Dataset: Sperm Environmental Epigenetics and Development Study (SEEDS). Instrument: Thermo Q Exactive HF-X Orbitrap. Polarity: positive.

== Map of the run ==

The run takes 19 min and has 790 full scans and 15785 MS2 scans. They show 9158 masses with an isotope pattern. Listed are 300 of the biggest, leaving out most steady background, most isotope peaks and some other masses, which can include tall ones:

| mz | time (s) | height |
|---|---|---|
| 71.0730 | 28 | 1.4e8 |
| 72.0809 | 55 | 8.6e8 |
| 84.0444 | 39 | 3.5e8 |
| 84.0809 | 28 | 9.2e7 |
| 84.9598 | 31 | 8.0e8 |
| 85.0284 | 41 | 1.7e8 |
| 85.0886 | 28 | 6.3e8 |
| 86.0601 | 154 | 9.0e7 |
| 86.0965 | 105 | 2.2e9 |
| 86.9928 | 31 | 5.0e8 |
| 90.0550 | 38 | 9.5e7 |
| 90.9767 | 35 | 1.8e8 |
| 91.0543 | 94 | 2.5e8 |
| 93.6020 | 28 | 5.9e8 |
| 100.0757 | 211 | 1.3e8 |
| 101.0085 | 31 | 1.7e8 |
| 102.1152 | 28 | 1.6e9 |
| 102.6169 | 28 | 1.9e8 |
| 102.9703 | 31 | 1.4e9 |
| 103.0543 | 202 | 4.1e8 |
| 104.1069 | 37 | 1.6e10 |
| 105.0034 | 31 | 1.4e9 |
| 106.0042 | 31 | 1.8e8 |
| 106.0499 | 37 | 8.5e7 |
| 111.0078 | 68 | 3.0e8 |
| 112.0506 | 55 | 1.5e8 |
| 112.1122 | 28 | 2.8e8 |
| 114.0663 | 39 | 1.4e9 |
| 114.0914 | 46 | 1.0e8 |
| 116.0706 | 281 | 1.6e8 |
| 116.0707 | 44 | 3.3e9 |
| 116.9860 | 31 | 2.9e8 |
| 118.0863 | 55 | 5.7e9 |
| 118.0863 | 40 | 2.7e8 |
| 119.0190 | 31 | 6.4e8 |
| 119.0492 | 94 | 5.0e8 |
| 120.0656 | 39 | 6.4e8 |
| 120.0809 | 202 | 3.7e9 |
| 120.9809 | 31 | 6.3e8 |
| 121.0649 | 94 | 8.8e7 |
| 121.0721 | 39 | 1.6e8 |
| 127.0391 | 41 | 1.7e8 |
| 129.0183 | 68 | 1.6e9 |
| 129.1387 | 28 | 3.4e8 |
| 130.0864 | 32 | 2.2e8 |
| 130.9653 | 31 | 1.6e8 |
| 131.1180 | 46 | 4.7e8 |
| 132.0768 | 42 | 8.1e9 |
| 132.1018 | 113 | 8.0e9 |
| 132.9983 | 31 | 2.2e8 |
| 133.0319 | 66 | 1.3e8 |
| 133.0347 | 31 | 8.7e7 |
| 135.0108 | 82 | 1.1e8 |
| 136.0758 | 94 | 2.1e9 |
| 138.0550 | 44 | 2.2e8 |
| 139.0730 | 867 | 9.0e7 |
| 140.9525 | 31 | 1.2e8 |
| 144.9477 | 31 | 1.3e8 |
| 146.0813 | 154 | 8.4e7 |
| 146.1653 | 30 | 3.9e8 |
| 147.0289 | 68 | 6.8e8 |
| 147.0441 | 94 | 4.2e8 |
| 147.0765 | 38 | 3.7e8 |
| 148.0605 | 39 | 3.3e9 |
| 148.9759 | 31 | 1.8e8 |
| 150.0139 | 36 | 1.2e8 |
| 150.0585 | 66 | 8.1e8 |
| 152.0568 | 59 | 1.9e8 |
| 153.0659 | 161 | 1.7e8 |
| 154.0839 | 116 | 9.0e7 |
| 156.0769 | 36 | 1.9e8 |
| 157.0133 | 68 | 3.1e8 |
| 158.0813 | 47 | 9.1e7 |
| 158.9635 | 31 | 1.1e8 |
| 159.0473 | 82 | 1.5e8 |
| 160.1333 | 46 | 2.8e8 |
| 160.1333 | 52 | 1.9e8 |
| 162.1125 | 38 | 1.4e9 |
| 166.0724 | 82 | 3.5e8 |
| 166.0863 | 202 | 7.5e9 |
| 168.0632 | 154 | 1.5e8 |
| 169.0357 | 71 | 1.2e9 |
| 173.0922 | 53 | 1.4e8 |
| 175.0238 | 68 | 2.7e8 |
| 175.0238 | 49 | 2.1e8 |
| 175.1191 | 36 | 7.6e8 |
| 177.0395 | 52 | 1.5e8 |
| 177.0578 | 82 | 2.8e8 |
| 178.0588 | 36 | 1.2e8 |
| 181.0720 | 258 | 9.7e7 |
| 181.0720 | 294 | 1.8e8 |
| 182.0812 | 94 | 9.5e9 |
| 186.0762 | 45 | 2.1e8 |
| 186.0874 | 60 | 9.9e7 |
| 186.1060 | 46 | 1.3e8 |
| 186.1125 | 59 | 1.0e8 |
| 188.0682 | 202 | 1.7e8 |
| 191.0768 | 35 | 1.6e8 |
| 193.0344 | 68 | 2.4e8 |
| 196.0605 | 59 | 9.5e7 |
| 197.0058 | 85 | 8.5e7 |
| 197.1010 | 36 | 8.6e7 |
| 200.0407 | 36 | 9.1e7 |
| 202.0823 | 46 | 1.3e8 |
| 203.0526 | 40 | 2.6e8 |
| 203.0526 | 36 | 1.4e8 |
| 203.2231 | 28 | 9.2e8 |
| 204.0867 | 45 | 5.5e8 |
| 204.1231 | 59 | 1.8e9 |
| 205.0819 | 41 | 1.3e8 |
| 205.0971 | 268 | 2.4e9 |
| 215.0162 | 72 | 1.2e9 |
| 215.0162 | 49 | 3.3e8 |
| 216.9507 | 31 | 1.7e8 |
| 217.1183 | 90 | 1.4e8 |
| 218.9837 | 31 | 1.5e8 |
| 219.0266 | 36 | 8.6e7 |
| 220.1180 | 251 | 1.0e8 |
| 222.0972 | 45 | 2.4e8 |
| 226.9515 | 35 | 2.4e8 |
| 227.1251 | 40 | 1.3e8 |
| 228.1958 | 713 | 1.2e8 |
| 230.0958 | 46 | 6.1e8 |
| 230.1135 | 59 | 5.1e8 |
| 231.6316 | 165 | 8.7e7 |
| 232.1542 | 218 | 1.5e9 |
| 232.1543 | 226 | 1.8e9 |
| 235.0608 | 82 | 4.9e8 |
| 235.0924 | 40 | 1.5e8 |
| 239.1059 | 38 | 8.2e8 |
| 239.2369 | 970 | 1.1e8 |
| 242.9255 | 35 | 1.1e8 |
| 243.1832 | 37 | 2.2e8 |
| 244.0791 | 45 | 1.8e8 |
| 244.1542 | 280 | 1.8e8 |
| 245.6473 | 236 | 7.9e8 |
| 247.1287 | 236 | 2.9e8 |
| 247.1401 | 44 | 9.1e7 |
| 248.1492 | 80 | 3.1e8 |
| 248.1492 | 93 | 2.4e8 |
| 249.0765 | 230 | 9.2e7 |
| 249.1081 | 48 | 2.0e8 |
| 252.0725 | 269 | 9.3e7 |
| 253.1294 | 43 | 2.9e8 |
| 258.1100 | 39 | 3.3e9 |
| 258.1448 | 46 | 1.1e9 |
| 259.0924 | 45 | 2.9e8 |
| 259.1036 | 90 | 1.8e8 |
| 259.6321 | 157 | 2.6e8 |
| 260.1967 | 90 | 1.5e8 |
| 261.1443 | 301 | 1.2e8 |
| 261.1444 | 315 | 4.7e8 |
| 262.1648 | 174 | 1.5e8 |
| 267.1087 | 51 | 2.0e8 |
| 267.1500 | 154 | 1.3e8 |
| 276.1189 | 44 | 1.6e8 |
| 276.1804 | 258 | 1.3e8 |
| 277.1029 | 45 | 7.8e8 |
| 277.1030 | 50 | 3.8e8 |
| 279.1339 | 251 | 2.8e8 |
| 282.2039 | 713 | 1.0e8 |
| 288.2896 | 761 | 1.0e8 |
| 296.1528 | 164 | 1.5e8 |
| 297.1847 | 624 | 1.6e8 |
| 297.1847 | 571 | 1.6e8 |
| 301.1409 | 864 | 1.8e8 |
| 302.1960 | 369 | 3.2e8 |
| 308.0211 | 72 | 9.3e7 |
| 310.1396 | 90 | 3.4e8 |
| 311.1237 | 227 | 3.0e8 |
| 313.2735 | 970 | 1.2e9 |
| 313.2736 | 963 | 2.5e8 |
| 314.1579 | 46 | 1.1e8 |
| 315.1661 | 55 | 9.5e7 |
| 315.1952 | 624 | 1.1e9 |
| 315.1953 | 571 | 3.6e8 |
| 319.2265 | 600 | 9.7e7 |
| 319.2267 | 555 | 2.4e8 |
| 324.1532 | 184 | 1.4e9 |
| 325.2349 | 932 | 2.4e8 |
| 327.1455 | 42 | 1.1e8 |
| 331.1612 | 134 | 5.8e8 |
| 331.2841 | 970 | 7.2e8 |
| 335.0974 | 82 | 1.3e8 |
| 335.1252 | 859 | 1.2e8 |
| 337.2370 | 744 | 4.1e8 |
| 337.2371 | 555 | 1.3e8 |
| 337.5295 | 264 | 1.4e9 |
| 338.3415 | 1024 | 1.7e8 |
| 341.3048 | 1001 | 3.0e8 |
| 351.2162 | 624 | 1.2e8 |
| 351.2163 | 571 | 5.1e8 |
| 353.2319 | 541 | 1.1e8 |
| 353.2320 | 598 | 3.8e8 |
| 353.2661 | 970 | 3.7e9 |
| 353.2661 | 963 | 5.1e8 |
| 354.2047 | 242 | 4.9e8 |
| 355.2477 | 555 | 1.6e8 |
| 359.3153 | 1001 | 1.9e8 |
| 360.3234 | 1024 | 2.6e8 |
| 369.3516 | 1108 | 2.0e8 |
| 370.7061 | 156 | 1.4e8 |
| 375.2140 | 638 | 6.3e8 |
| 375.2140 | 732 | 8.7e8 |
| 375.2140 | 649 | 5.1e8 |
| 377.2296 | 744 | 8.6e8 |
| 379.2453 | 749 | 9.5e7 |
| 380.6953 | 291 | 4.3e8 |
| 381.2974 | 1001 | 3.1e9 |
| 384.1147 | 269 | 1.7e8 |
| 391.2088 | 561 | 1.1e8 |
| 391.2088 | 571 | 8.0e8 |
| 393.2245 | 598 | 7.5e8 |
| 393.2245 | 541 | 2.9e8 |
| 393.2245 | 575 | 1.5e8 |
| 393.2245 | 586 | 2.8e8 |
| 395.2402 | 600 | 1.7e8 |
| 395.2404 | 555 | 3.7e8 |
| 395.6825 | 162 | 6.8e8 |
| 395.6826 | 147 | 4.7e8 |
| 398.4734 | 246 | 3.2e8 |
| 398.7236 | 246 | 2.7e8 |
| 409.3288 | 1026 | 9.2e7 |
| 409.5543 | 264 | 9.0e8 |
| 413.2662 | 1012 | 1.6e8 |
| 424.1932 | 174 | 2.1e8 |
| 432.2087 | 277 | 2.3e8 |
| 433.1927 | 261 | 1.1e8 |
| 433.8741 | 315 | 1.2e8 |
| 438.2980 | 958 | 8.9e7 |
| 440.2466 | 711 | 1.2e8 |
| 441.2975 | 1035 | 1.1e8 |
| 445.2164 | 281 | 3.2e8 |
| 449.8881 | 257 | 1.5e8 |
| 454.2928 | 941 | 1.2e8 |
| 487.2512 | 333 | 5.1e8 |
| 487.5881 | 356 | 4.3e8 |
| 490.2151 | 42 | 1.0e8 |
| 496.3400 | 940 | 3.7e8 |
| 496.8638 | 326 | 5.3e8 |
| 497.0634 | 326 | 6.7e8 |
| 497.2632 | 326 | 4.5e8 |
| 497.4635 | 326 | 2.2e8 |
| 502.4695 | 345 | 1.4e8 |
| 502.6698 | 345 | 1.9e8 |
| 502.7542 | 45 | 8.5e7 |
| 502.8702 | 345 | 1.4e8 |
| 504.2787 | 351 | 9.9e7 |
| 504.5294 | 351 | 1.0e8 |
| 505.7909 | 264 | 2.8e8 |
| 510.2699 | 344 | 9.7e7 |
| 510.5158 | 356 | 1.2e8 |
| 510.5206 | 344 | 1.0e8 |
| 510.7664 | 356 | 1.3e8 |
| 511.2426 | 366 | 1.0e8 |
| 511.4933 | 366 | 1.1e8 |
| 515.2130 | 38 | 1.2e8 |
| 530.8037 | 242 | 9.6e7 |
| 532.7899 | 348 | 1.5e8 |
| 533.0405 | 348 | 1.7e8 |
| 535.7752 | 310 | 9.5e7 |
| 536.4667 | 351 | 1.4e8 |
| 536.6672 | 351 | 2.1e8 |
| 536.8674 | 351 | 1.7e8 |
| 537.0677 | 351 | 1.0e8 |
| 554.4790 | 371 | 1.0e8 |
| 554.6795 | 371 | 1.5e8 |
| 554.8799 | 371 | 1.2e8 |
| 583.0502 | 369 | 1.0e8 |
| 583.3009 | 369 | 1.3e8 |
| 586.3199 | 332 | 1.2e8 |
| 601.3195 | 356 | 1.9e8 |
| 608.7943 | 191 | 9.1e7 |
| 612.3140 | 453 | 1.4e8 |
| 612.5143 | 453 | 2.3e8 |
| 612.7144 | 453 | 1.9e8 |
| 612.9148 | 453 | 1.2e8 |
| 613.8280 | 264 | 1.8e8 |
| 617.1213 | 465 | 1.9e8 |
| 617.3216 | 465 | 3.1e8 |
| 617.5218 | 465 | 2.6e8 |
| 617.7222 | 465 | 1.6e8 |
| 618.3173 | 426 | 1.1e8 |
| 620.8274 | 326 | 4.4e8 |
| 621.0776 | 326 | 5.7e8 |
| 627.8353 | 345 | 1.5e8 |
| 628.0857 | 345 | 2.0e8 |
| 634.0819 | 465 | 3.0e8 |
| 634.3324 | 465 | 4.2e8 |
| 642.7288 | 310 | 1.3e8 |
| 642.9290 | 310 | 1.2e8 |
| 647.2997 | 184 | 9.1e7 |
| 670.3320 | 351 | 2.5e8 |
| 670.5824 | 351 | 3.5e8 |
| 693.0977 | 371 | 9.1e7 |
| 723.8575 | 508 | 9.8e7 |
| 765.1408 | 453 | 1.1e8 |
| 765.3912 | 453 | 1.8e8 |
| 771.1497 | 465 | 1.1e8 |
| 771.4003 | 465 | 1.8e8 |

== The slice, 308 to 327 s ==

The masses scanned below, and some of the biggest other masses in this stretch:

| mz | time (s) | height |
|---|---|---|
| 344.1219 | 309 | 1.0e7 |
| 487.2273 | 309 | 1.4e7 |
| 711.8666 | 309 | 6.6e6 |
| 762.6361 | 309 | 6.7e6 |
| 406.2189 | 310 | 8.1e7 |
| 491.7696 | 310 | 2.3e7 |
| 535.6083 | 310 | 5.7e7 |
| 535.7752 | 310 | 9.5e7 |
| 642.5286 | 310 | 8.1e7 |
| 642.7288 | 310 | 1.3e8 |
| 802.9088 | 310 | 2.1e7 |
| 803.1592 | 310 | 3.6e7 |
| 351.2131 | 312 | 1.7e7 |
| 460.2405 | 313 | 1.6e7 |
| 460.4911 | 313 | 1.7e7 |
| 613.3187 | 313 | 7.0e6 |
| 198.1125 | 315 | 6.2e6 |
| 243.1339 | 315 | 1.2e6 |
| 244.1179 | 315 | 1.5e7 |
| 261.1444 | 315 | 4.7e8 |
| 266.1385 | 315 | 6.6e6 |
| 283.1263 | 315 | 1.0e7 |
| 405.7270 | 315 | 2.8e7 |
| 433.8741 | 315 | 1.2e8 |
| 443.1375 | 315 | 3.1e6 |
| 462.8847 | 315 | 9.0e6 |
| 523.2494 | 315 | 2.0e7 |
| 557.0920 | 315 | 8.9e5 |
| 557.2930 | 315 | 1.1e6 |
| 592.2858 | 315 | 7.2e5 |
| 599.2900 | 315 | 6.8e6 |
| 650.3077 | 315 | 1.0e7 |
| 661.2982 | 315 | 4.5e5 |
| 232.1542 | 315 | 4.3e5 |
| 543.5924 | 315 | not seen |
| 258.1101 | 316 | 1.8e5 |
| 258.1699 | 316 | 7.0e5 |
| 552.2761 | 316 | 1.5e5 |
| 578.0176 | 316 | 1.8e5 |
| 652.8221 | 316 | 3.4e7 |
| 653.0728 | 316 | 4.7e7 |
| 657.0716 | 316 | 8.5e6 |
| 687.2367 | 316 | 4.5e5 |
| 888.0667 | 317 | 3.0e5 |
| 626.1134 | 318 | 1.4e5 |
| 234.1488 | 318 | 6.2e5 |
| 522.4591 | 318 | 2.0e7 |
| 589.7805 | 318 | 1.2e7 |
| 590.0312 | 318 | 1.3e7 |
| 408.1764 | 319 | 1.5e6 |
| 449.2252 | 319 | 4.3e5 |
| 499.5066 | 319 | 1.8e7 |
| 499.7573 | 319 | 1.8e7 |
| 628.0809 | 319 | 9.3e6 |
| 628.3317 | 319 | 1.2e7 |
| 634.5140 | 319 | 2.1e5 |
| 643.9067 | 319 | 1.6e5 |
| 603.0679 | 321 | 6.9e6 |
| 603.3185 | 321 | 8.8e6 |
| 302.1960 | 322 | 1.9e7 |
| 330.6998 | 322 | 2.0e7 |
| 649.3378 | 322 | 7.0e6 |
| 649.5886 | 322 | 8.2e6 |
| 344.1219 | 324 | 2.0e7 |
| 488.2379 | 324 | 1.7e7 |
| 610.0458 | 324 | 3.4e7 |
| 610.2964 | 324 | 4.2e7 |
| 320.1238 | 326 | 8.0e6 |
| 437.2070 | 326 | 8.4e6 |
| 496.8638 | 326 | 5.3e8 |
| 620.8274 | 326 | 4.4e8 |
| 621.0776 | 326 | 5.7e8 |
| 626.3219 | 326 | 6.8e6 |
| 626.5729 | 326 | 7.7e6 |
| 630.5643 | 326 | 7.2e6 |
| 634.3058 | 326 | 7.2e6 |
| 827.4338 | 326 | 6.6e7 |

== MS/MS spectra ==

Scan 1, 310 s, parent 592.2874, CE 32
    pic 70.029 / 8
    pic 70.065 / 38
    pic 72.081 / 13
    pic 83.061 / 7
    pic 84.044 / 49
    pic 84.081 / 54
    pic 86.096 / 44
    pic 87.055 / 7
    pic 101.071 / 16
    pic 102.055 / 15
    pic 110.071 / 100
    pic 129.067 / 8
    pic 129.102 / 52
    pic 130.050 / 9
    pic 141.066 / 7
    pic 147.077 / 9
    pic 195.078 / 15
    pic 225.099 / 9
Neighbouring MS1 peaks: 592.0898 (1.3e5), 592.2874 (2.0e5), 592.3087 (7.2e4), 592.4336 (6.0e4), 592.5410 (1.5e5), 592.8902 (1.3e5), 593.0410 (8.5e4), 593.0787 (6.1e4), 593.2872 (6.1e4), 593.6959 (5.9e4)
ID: Fragments with one fitting formula: 141.066 C6H9N2O2+, 130.050 C5H8NO3+, 129.102 C6H13N2O+, 129.067 C5H9N2O2+, 110.071 C5H8N3+, 102.055 C4H8NO2+, 101.071 C4H9N2O+, 87.055 C3H7N2O+, 86.096 C5H12N+, 84.081 C5H10N+, 84.044 C4H6NO+, 83.061 C4H7N2+, 72.081 C4H10N+, 70.065 C4H8N+, 70.029 C3H4NO+. Commonly read as 110.071 (histidine immonium), 86.096 (leucine or isoleucine immonium), 84.081 (lysine or pipecolate immonium), though other structures fit. No formula scored well. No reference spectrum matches. The spectrum may be mixed.

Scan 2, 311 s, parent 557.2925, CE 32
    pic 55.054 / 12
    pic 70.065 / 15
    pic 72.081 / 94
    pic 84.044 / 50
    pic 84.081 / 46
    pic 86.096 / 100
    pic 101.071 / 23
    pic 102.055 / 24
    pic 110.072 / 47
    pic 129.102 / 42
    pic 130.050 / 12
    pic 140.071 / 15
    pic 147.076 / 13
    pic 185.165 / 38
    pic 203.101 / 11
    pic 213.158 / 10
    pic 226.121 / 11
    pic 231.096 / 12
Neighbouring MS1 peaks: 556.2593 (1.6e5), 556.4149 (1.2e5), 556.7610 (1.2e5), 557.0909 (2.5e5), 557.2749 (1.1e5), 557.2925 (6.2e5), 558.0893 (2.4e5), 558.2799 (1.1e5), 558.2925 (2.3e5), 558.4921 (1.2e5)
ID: Fragments with one fitting formula: 147.076 C5H11N2O3+, 140.071 C7H10NO2+, 130.050 C5H8NO3+, 129.102 C6H13N2O+, 110.072 C5H8N3+, 102.055 C4H8NO2+, 101.071 C4H9N2O+, 86.096 C5H12N+, 84.081 C5H10N+, 84.044 C4H6NO+, 72.081 C4H10N+, 70.065 C4H8N+, 55.054 C4H7+. Commonly read as 110.072 (histidine immonium), 86.096 (leucine or isoleucine immonium), 84.081 (lysine or pipecolate immonium), though other structures fit. Formula candidates: C24H41N6O9+ 0.21. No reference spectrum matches. The spectrum may be mixed.

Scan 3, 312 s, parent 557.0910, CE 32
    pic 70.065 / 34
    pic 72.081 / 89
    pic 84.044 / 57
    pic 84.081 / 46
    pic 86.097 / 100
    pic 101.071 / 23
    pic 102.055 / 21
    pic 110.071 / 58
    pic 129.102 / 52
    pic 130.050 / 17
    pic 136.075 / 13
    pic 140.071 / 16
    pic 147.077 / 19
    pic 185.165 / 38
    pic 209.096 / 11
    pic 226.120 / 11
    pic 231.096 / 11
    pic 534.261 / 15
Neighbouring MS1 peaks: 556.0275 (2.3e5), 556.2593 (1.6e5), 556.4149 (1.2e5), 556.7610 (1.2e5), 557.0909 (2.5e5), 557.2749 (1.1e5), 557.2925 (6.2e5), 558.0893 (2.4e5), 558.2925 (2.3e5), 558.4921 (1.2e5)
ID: Fragments with one fitting formula: 147.077 C5H11N2O3+, 140.071 C7H10NO2+, 130.050 C5H8NO3+, 129.102 C6H13N2O+, 110.071 C5H8N3+, 102.055 C4H8NO2+, 101.071 C4H9N2O+, 86.097 C5H12N+, 84.081 C5H10N+, 84.044 C4H6NO+, 72.081 C4H10N+, 70.065 C4H8N+. Commonly read as 110.071 (histidine immonium), 86.097 (leucine or isoleucine immonium), 84.081 (lysine or pipecolate immonium), though other structures fit. No formula scored well. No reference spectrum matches. The spectrum may be mixed.

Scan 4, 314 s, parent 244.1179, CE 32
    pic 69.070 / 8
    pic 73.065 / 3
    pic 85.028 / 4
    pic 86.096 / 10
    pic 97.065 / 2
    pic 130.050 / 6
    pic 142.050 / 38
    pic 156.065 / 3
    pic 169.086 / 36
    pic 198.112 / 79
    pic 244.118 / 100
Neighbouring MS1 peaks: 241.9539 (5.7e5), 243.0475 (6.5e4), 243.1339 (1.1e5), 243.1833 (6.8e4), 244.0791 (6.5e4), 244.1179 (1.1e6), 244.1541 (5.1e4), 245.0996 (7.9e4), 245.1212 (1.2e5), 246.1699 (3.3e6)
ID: Ion formula C11H18NO5+; adduct and structure open. Class: Carboxylic acids and derivatives.
Annotated peaks:
- m/z 69.070 C5H9+
- m/z 85.028 C4H5O2+
- m/z 86.096 C5H12N+
- m/z 130.050 C5H8NO3+
- m/z 142.050 C6H8NO3+
- m/z 169.086 C9H13O3+ loss of C2H5NO2
- m/z 198.112 C10H16NO3+ loss of CH2O2
- m/z 244.118 precursor

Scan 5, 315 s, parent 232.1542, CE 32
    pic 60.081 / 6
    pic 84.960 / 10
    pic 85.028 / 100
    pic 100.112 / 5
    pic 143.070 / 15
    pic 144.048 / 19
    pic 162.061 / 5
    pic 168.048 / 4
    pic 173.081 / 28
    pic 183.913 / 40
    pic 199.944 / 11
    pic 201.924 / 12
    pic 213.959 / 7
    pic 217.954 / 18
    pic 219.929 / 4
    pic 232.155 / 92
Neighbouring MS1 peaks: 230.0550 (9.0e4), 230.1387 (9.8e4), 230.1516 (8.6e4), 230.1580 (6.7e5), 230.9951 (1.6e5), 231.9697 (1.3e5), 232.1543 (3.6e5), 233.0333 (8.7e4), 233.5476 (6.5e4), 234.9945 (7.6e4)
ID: Lipid: CAR 4:0 (C11H21NO4, [M+H]+).
Annotated peaks:
- m/z 60.081 C3H10N+
- m/z 85.028 C4H5O2+
- m/z 100.112 C6H14N+
- m/z 143.070 C7H11O3+ loss of C4H11NO
- m/z 173.081 C8H13O4+ loss of C3H9N
- m/z 232.155 precursor

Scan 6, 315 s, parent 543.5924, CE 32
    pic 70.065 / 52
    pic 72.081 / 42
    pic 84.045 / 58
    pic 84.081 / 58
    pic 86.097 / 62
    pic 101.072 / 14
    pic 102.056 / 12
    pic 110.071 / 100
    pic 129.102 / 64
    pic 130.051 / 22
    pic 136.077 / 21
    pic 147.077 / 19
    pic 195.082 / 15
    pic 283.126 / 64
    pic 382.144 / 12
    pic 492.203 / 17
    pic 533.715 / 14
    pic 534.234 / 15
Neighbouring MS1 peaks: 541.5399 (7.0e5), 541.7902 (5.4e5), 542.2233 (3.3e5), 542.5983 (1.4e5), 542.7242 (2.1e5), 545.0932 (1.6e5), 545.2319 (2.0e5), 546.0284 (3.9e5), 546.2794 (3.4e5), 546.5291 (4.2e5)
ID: Fragments with one fitting formula: 147.077 C5H11N2O3+, 130.051 C5H8NO3+, 129.102 C6H13N2O+, 110.071 C5H8N3+, 86.097 C5H12N+, 84.081 C5H10N+, 84.045 C4H6NO+, 72.081 C4H10N+, 70.065 C4H8N+. Commonly read as 110.071 (histidine immonium), 86.097 (leucine or isoleucine immonium), 84.081 (lysine or pipecolate immonium), though other structures fit. No formula scored well. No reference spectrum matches.

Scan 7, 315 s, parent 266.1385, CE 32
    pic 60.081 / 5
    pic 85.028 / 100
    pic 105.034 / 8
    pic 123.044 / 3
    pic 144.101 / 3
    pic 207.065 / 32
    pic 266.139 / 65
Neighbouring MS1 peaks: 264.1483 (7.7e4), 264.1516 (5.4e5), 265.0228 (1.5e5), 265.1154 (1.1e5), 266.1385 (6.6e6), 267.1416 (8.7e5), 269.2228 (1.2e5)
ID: Level 2: Benzoyl-carnitine | C14H20NO4 | [M]+ | C[N+](C)(C)CC(CC(=O)O)OC(=O)c1ccccc1.
Annotated peaks:
- m/z 60.081 C3H10N+ protonated trimethylamine
- m/z 85.028 C4H5O2+ acylcarnitine marker
- m/z 105.034 C7H5O+ benzoyl
- m/z 123.044 C7H7O2+
- m/z 144.101 C7H14NO2+
- m/z 207.065 C11H11O4+ loss of C3H9N
- m/z 266.139 precursor

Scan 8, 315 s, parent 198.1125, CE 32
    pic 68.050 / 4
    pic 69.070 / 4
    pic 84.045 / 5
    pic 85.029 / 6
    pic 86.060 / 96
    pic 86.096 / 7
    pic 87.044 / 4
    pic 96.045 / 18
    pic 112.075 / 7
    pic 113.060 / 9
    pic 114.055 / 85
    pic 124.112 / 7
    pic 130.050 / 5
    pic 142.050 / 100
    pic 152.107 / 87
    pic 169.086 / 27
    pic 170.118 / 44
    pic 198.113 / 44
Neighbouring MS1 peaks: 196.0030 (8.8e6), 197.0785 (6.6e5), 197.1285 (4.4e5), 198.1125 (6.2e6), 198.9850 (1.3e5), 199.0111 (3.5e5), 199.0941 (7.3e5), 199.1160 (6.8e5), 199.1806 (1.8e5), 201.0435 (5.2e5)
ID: Appears at about the same time as scan 4, which has this ion among its fragments, so it may be a piece formed before the scan. Without that clue: Ion formula C10H16NO3+; adduct and structure open.
Annotated peaks:
- m/z 69.070 C5H9+
- m/z 84.045 C4H6NO+
- m/z 85.029 C4H5O2+
- m/z 86.060 C4H8NO+
- m/z 86.096 C5H12N+
- m/z 87.044 C4H7O2+
- m/z 96.045 C5H6NO+
- m/z 112.075 C6H10NO+ loss of C4H6O2
- m/z 113.060 C6H9O2+ loss of C4H7NO
- m/z 114.055 C5H8NO2+ loss of C5H8O
- m/z 124.112 C8H14N+ loss of C2H2O3
- m/z 130.050 C5H8NO3+ loss of C5H8
- m/z 142.050 C6H8NO3+ loss of C4H8
- m/z 152.107 C9H14NO+ loss of CH2O2
- m/z 169.086 C9H13O3+ loss of CH3N
- m/z 170.118 C9H16NO2+ loss of CO
- m/z 198.113 precursor

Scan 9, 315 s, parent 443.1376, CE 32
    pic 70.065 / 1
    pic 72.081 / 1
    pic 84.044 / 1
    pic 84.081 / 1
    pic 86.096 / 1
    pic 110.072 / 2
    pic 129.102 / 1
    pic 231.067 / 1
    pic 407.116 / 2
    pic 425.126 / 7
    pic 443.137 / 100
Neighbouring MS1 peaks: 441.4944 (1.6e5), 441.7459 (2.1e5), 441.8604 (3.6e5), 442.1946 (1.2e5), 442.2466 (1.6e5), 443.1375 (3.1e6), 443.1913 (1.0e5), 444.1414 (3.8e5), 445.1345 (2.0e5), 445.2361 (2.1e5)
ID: Level 4: C22H16FN8O2+.
Annotated peaks:
- m/z 70.065 C4H8N+
- m/z 84.044 C4H6NO+
- m/z 407.116 C22H12FN8+ loss of 2 H2O
- m/z 425.126 C22H14FN8O+ loss of H2O
- m/z 443.137 precursor

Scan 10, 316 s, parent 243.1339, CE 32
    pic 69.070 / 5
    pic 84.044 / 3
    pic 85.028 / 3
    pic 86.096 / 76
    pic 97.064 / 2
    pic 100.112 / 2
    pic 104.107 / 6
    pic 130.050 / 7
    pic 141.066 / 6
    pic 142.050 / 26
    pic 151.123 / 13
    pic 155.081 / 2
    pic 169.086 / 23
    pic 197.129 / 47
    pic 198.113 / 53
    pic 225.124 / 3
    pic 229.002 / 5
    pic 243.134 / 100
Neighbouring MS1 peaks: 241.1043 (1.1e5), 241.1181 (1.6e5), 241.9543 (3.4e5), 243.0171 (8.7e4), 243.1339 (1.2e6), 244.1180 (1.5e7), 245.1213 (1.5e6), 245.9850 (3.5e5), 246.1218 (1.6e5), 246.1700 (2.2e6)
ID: Ion formula C11H19N2O4+; adduct and structure open.
Annotated peaks:
- m/z 69.070 C5H9+
- m/z 84.044 C4H6NO+
- m/z 86.096 C5H12N+
- m/z 104.107 C5H14NO+
- m/z 130.050 C5H8NO3+
- m/z 141.066 C6H9N2O2+
- m/z 142.050 C6H8NO3+
- m/z 151.123 C9H15N2+ loss of C2H4O4
- m/z 169.086 C9H13O3+ loss of C2H6N2O
- m/z 197.129 C10H17N2O2+ loss of CH2O2
- m/z 198.113 C10H16NO3+ loss of CH3NO
- m/z 225.124 C11H17N2O3+ loss of H2O
- m/z 243.134 precursor

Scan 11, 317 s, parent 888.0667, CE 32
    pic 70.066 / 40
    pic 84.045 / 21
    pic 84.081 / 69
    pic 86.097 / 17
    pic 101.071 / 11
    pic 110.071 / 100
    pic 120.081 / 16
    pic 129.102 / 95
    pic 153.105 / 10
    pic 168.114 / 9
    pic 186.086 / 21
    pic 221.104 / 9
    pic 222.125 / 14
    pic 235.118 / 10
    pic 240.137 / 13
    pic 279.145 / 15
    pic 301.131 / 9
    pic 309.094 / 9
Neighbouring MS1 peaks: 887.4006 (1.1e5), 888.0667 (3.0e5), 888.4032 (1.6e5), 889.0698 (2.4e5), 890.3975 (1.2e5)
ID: Fragments with one fitting formula: 129.102 C6H13N2O+, 120.081 C8H10N+, 110.071 C5H8N3+, 101.071 C4H9N2O+, 86.097 C5H12N+, 84.081 C5H10N+, 84.045 C4H6NO+, 70.066 C4H8N+. Commonly read as 120.081 (phenylalanine immonium), 110.071 (histidine immonium), 86.097 (leucine or isoleucine immonium), though other structures fit. No formula scored well. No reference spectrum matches.

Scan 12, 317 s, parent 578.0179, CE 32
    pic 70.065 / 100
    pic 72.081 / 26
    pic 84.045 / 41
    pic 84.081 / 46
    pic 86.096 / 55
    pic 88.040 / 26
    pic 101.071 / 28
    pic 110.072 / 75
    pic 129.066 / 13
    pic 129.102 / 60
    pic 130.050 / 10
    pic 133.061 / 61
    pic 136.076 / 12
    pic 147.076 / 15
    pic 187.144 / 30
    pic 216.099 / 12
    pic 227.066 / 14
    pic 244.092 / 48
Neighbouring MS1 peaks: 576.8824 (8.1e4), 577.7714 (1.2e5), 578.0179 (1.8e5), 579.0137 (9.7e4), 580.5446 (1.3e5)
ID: Fragments with one fitting formula: 147.076 C5H11N2O3+, 136.076 C8H10NO+, 130.050 C5H8NO3+, 129.102 C6H13N2O+, 129.066 C5H9N2O2+, 110.072 C5H8N3+, 101.071 C4H9N2O+, 88.040 C3H6NO2+, 86.096 C5H12N+, 84.081 C5H10N+, 84.045 C4H6NO+, 72.081 C4H10N+, 70.065 C4H8N+. Commonly read as 110.072 (histidine immonium), 84.081 (lysine or pipecolate immonium), 84.045 (glutamate or glutamine fragment), though other structures fit. No formula scored well. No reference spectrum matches.

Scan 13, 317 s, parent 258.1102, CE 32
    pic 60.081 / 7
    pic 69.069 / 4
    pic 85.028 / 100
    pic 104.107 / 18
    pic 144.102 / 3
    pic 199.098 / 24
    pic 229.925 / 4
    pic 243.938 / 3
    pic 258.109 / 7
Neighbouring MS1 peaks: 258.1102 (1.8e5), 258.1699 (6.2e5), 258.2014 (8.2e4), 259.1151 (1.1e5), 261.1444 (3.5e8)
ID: Fragments with one fitting formula: 104.107 C5H14NO+, 85.028 C4H5O2+, 60.081 C3H10N+. Commonly read as 104.107 (choline), 85.028 (the acylcarnitine marker), though other structures fit. No formula scored well. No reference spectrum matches. The spectrum may be mixed.

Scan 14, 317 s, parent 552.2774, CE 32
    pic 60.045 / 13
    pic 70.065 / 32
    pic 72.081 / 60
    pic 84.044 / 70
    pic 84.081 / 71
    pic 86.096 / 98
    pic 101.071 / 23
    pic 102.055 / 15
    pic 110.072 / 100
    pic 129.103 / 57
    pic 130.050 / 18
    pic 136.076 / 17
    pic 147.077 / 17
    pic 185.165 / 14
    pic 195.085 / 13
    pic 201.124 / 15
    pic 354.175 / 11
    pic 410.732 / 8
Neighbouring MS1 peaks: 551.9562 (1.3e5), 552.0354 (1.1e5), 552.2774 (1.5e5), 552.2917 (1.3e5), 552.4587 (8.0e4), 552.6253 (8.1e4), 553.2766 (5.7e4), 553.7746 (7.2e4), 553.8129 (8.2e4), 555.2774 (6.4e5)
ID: Fragments with one fitting formula: 147.077 C5H11N2O3+, 136.076 C8H10NO+, 130.050 C5H8NO3+, 129.103 C6H13N2O+, 110.072 C5H8N3+, 102.055 C4H8NO2+, 101.071 C4H9N2O+, 86.096 C5H12N+, 84.081 C5H10N+, 84.044 C4H6NO+, 72.081 C4H10N+, 70.065 C4H8N+, 60.045 C2H6NO+. Commonly read as 136.076 (tyrosine immonium), 110.072 (histidine immonium), 86.096 (leucine or isoleucine immonium), though other structures fit. No formula scored well. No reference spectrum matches. The spectrum may be mixed.

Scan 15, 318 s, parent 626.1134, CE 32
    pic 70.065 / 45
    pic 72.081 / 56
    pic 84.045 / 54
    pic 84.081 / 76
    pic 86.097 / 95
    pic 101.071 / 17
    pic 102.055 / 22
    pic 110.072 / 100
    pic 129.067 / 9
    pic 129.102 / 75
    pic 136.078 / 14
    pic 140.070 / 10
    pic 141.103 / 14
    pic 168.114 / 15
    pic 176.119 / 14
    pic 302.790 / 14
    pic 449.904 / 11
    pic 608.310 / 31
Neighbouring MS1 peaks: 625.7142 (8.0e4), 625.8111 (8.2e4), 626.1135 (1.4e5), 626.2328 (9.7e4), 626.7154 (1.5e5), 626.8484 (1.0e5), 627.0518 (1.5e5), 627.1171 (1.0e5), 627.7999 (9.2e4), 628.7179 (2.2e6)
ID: Fragments with one fitting formula: 141.103 C7H13N2O+, 140.070 C7H10NO2+, 129.102 C6H13N2O+, 110.072 C5H8N3+, 102.055 C4H8NO2+, 101.071 C4H9N2O+, 86.097 C5H12N+, 84.081 C5H10N+, 84.045 C4H6NO+, 72.081 C4H10N+, 70.065 C4H8N+. Commonly read as 110.072 (histidine immonium), 86.097 (leucine or isoleucine immonium), 84.081 (lysine or pipecolate immonium), though other structures fit. No formula scored well. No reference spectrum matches. The spectrum may be mixed.

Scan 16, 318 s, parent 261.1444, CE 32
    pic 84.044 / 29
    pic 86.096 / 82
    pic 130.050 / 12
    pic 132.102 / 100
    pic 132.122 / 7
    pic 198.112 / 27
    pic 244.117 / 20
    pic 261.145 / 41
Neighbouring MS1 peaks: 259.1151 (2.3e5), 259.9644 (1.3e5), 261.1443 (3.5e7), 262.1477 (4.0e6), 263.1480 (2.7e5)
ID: C11H20N2O5, seen as [M+H]+. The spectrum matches gamma-Glutamylleucine, CC(C)CC(N=C(O)CCC(N)C(=O)O)C(=O)O (MSI level 2). Regioisomers cannot be ruled out by MS2.
Annotated peaks:
- m/z 84.044 C4H6NO+
- m/z 86.096 C5H12N+
- m/z 130.050 C5H8NO3+
- m/z 132.102 C6H14NO2+
- m/z 198.112 C10H16NO3+ loss of CH5NO2
- m/z 244.117 C11H18NO5+ loss of NH3
- m/z 261.145 precursor

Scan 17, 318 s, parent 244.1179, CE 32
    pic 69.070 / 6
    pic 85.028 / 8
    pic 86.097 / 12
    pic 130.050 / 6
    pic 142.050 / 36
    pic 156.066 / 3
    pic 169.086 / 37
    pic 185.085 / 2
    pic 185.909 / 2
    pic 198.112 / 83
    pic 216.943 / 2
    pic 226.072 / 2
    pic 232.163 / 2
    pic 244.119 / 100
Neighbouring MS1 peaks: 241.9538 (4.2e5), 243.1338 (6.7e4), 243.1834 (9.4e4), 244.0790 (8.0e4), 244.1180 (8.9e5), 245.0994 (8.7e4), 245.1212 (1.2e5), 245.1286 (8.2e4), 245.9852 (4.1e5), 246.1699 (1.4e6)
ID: Comes out with scan 16, and together they fit one molecule, C11H20N2O5, as [M+H]+ there and [M+H-NH3]+ here. That would make the ion C11H18NO5+.
Annotated peaks:
- m/z 69.070 C5H9+
- m/z 85.028 C4H5O2+
- m/z 86.097 C5H12N+
- m/z 130.050 C5H8NO3+
- m/z 142.050 C6H8NO3+
- m/z 169.086 C9H13O3+ loss of C2H5NO2
- m/z 198.112 C10H16NO3+ loss of CH2O2
- m/z 244.119 precursor

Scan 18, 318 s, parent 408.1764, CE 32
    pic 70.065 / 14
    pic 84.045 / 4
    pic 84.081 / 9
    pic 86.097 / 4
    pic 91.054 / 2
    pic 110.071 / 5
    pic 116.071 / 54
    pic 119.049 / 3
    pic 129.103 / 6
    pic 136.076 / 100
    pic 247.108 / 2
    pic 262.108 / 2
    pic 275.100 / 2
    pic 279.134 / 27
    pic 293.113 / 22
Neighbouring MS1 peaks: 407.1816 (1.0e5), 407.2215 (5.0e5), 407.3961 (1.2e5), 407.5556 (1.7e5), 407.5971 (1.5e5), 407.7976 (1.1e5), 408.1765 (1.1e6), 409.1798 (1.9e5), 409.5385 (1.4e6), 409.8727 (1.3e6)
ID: Ion C19H26N3O7+, likely [M+H]+ of C19H25N3O7; structure open. Class: Carboxylic acids and derivatives.
Chance of each structure for C19H25N3O7 [M+H]+:
- 0.13 NC(CCC(=O)NC(Cc1ccc(O)cc1)C(=O)N1CCCC1C(=O)O)C(=O)O (in silico)
- 0.04 Tyr-Glu-Pro, NC(Cc1ccc(O)cc1)C(=O)NC(CCC(=O)O)C(=O)N1CCCC1C(=O)O
- 0.83 other
Annotated peaks:
- m/z 70.065 C4H8N+
- m/z 84.045 C4H6NO+
- m/z 84.081 C5H10N+
- m/z 110.071 C5H8N3+
- m/z 116.071 C5H10NO2+
- m/z 129.103 C6H13N2O+
- m/z 136.076 C8H10NO+
- m/z 279.134 C14H19N2O4+
- m/z 293.113 C14H17N2O5+

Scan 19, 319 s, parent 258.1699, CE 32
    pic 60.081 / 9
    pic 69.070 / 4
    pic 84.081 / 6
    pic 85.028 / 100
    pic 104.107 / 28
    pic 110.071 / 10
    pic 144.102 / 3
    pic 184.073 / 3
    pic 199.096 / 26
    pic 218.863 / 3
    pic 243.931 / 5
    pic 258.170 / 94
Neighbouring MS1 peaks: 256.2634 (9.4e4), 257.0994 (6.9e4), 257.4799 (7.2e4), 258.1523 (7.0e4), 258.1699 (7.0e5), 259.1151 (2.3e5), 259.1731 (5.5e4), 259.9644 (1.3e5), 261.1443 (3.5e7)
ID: Fragments are those of a acylcarnitine. Mass fits CAR 6:1, C13H23NO4, as [M+H]+. The chain is known only by its carbons and double bonds.
Annotated peaks:
- m/z 60.081 C3H10N+
- m/z 69.070 C5H9+
- m/z 84.081 C5H10N+
- m/z 85.028 C4H5O2+
- m/z 104.107 C5H14NO+
- m/z 199.096 C10H15O4+ loss of C3H9N
- m/z 258.170 precursor

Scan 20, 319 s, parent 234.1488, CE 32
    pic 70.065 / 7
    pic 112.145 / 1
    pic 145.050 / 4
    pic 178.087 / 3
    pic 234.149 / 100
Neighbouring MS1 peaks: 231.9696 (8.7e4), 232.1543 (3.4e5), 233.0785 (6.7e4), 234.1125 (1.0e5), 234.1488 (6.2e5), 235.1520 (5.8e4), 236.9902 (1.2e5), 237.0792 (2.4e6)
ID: Ion formula C14H20NO2+; adduct and structure open.
Annotated peaks:
- m/z 70.065 C4H8N+
- m/z 178.087 C10H12NO2+ loss of C4H8
- m/z 234.149 precursor

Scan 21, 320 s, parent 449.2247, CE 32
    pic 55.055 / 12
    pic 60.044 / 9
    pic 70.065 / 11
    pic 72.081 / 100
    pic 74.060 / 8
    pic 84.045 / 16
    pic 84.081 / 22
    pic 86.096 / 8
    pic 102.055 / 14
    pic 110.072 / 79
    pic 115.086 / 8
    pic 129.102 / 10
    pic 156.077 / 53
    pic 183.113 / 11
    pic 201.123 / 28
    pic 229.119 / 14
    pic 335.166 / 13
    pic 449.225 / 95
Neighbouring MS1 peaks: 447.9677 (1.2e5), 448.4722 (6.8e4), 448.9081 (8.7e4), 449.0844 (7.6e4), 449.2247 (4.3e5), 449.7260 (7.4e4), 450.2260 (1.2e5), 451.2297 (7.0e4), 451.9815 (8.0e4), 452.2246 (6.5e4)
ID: Tentative composition C18H33N4O9+. The call may need more than this one scan.
Annotated peaks:
- m/z 55.055 C4H7+
- m/z 60.044 C2H6NO+
- m/z 70.065 C4H8N+
- m/z 72.081 C4H10N+
- m/z 74.060 C3H8NO+
- m/z 84.045 C4H6NO+
- m/z 84.081 C5H10N+
- m/z 86.096 C5H12N+
- m/z 102.055 C4H8NO2+
- m/z 110.072 C5H8N3+
- m/z 115.086 C5H11N2O+
- m/z 129.102 C6H13N2O+
- m/z 156.077 C6H10N3O2+
- m/z 183.113 C9H15N2O2+
- m/z 201.123 C9H17N2O3+
- m/z 229.119 C10H17N2O4+
- m/z 449.225 precursor

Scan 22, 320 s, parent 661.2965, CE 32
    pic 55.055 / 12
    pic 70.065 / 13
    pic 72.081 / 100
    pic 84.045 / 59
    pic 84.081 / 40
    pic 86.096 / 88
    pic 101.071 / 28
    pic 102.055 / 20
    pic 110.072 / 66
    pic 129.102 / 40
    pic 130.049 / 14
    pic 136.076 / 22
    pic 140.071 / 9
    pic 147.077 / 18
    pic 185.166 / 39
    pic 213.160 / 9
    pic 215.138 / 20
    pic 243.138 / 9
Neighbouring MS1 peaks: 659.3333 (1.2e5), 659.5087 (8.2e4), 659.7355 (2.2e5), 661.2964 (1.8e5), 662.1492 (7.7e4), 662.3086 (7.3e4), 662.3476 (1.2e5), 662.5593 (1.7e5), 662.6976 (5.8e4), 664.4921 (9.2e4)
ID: Fragments with one fitting formula: 147.077 C5H11N2O3+, 136.076 C8H10NO+, 129.102 C6H13N2O+, 110.072 C5H8N3+, 102.055 C4H8NO2+, 101.071 C4H9N2O+, 86.096 C5H12N+, 84.081 C5H10N+, 84.045 C4H6NO+, 72.081 C4H10N+, 70.065 C4H8N+, 55.055 C4H7+. Commonly read as 136.076 (tyrosine immonium), 110.072 (histidine immonium), 86.096 (leucine or isoleucine immonium), though other structures fit. No formula scored well. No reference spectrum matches.

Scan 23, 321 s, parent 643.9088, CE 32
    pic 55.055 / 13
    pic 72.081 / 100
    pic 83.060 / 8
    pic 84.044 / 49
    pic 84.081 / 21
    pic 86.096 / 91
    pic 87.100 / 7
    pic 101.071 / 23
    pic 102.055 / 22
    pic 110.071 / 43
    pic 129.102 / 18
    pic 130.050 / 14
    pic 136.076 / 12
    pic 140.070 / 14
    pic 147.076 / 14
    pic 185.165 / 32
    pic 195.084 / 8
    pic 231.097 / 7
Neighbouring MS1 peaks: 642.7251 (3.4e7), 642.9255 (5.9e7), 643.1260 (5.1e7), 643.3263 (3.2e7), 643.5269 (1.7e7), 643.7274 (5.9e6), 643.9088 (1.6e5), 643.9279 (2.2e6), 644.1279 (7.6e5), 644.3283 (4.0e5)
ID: Fragments with one fitting formula: 147.076 C5H11N2O3+, 140.070 C7H10NO2+, 136.076 C8H10NO+, 130.050 C5H8NO3+, 129.102 C6H13N2O+, 110.071 C5H8N3+, 102.055 C4H8NO2+, 101.071 C4H9N2O+, 86.096 C5H12N+, 84.081 C5H10N+, 84.044 C4H6NO+, 83.060 C4H7N2+, 72.081 C4H10N+, 55.055 C4H7+. Commonly read as 110.071 (histidine immonium), 86.096 (leucine or isoleucine immonium), 84.081 (lysine or pipecolate immonium), though other structures fit. No formula scored well. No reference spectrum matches. The spectrum may be mixed.

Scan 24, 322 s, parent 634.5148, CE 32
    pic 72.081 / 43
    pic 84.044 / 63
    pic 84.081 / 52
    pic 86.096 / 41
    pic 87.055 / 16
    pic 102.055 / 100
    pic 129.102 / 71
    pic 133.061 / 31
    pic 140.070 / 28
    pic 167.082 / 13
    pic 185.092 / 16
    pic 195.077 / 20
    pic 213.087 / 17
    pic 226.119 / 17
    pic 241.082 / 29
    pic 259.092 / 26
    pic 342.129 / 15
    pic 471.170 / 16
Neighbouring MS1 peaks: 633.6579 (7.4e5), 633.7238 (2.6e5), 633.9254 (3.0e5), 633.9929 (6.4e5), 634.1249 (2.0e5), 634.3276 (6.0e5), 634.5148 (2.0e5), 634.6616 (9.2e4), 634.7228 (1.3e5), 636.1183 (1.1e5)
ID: Fragments with one fitting formula: 167.082 C8H11N2O2+, 129.102 C6H13N2O+, 102.055 C4H8NO2+, 87.055 C3H7N2O+, 86.096 C5H12N+, 84.081 C5H10N+, 84.044 C4H6NO+, 72.081 C4H10N+. Commonly read as 86.096 (leucine or isoleucine immonium), 84.081 (lysine or pipecolate immonium), 84.044 (glutamate or glutamine fragment), though other structures fit. Formula candidates: C37H68N3O5+ 0.36. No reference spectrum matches. The spectrum may be mixed.

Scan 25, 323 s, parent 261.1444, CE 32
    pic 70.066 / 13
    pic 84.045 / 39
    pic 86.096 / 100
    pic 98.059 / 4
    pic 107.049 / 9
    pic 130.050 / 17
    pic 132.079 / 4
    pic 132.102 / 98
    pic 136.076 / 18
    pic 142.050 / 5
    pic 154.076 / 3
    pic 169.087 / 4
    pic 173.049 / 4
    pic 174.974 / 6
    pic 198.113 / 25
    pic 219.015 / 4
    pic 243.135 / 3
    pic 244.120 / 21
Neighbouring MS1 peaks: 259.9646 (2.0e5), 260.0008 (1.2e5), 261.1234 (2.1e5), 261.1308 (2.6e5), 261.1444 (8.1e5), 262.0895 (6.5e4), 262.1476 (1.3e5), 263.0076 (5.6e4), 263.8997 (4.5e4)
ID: C11H20N2O5, seen as [M+H]+. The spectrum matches gamma-Glutamylleucine, O=C(O)C(N)CCC(O)=NC(CC(C)C)C(=O)O (MSI level 2). No standard was run, so an isomer is possible.
Annotated peaks:
- m/z 84.045 C4H6NO+
- m/z 86.096 C5H12N+
- m/z 130.050 C5H8NO3+
- m/z 132.102 C6H14NO2+
- m/z 142.050 C6H8NO3+
- m/z 169.087 C9H13O3+ loss of C2H8N2O2
- m/z 198.113 C10H16NO3+ loss of CH5NO2
- m/z 243.135 C11H19N2O4+ loss of H2O

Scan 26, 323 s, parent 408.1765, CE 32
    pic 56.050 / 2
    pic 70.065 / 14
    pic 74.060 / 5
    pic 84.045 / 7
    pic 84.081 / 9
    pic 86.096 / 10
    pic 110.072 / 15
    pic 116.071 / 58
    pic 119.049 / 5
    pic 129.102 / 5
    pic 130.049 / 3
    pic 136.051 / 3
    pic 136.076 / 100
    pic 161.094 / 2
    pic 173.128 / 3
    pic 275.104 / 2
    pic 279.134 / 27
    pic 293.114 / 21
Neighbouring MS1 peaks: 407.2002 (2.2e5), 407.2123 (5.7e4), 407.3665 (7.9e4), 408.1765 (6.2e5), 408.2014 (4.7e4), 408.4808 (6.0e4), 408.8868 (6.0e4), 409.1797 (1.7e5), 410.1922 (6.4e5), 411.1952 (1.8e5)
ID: Ion C19H26N3O7+, likely [M+H]+ of C19H25N3O7; structure open.
Chance of each structure for C19H25N3O7 [M+H]+:
- 0.13 NC(CCC(=O)NC(Cc1ccc(O)cc1)C(=O)N1CCCC1C(=O)O)C(=O)O (in silico)
- 0.04 Tyr-Glu-Pro, NC(Cc1ccc(O)cc1)C(=O)NC(CCC(=O)O)C(=O)N1CCCC1C(=O)O
- 0.83 other
Annotated peaks:
- m/z 70.065 C4H8N+
- m/z 74.060 C3H8NO+
- m/z 84.045 C4H6NO+
- m/z 84.081 C5H10N+
- m/z 86.096 C5H12N+
- m/z 110.072 C5H8N3+
- m/z 116.071 C5H10NO2+
- m/z 119.049 C8H7O+
- m/z 129.102 C6H13N2O+
- m/z 136.076 C8H10NO+
- m/z 279.134 C14H19N2O4+
- m/z 293.114 C14H17N2O5+

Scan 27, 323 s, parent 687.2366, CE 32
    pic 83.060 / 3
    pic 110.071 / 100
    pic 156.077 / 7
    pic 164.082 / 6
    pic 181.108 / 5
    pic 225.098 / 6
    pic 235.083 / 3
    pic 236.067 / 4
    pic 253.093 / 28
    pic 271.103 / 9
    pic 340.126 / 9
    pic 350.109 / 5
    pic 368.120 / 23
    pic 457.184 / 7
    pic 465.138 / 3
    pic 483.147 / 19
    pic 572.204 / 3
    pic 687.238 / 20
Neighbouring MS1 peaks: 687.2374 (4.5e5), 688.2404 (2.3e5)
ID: Fragments with one fitting formula: 156.077 C6H10N3O2+, 110.071 C5H8N3+. Commonly read as 110.071 (histidine immonium), though other structures fit. No formula scored well. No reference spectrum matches.

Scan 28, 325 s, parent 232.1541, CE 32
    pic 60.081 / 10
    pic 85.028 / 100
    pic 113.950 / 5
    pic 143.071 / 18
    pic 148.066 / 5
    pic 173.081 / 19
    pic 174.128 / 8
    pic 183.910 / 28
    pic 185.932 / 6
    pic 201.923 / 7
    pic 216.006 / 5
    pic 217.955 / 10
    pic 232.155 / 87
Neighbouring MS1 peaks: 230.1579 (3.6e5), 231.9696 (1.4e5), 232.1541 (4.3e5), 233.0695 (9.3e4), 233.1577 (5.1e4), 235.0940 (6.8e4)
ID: [M+H]+ of CAR 4:0, C11H21NO4 (rule-based lipid annotation). Branching and the place of the chain on the backbone are not determined.
Annotated peaks:
- m/z 60.081 C3H10N+
- m/z 85.028 C4H5O2+
- m/z 143.071 C7H11O3+ loss of C4H11NO
- m/z 173.081 C8H13O4+ loss of C3H9N
- m/z 232.155 precursor

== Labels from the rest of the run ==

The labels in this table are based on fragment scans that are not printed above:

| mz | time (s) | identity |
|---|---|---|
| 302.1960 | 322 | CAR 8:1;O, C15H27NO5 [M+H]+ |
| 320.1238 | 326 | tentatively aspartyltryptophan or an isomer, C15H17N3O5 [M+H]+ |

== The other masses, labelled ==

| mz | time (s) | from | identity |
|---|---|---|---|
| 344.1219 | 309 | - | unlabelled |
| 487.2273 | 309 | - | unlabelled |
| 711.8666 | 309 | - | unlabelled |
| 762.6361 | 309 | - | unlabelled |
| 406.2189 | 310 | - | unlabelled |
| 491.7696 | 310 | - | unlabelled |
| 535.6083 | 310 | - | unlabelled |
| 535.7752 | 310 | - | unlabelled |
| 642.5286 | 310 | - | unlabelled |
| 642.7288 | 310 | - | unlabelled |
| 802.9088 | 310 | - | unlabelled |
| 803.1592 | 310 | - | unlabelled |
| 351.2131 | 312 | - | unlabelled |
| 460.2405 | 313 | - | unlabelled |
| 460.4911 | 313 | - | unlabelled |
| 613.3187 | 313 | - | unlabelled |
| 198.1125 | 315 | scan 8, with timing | C10H16NO3+, probably an in-source fragment of the molecule that gives 261.1444 (putatively gamma-Glutamylleucine or an isomer) |
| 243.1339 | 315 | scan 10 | C11H19N2O4+ |
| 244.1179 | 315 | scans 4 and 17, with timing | probably [M+H-NH3]+ of the molecule that gives 261.1444 (putatively gamma-Glutamylleucine or an isomer) |
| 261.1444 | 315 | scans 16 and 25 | putatively gamma-Glutamylleucine or an isomer, C11H20N2O5 [M+H]+ |
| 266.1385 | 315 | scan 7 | putatively Benzoyl-carnitine, C14H20NO4 [M]+ |
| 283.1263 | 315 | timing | probably [M+Na]+ of the molecule that gives 261.1444 (putatively gamma-Glutamylleucine or an isomer) |
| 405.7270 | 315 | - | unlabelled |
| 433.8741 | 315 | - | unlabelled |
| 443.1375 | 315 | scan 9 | C22H16FN8O2+ |
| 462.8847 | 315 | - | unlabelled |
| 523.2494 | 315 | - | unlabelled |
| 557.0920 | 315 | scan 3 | unlabelled |
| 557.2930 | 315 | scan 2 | unlabelled |
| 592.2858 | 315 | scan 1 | unlabelled |
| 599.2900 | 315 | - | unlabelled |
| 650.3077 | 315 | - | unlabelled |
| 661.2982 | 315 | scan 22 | unlabelled |
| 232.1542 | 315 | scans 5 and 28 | CAR 4:0, C11H21NO4 [M+H]+ |
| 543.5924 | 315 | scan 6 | unlabelled |
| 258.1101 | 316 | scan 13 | unlabelled |
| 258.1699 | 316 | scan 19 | CAR 6:1, C13H23NO4 [M+H]+ |
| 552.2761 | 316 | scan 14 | unlabelled |
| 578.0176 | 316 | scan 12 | unlabelled |
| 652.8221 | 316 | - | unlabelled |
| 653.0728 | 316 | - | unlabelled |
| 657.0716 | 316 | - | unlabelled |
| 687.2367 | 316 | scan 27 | unlabelled |
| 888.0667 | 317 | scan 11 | unlabelled |
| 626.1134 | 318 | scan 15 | unlabelled |
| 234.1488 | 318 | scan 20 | C14H20NO2+ |
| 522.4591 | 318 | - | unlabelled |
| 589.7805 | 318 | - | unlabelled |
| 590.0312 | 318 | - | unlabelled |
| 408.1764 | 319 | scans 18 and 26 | probably C19H25N3O7 [M+H]+ |
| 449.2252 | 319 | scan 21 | tentatively C18H33N4O9+ |
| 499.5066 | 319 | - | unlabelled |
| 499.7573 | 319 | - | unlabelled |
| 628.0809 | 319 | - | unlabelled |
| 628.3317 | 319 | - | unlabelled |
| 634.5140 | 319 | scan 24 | unlabelled |
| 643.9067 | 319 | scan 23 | unlabelled |
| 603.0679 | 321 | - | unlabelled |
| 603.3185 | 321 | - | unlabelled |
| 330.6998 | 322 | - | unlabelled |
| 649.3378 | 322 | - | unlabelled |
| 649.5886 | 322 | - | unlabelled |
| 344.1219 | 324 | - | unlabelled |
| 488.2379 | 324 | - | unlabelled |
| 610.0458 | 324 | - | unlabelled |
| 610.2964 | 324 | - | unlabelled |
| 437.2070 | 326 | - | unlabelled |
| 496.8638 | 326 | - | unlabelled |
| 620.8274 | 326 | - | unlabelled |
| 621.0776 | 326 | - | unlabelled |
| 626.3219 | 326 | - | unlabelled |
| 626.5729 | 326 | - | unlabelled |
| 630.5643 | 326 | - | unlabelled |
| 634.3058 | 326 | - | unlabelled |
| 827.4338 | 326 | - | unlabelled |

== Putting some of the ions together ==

- At 315 s, 4 masses probably come from one molecule, putatively gamma-Glutamylleucine or an isomer (C11H20N2O5): 261.1444 [M+H]+, 283.1263 [M+Na]+, 244.1179 [M+H-NH3]+ and 198.1125 fragment.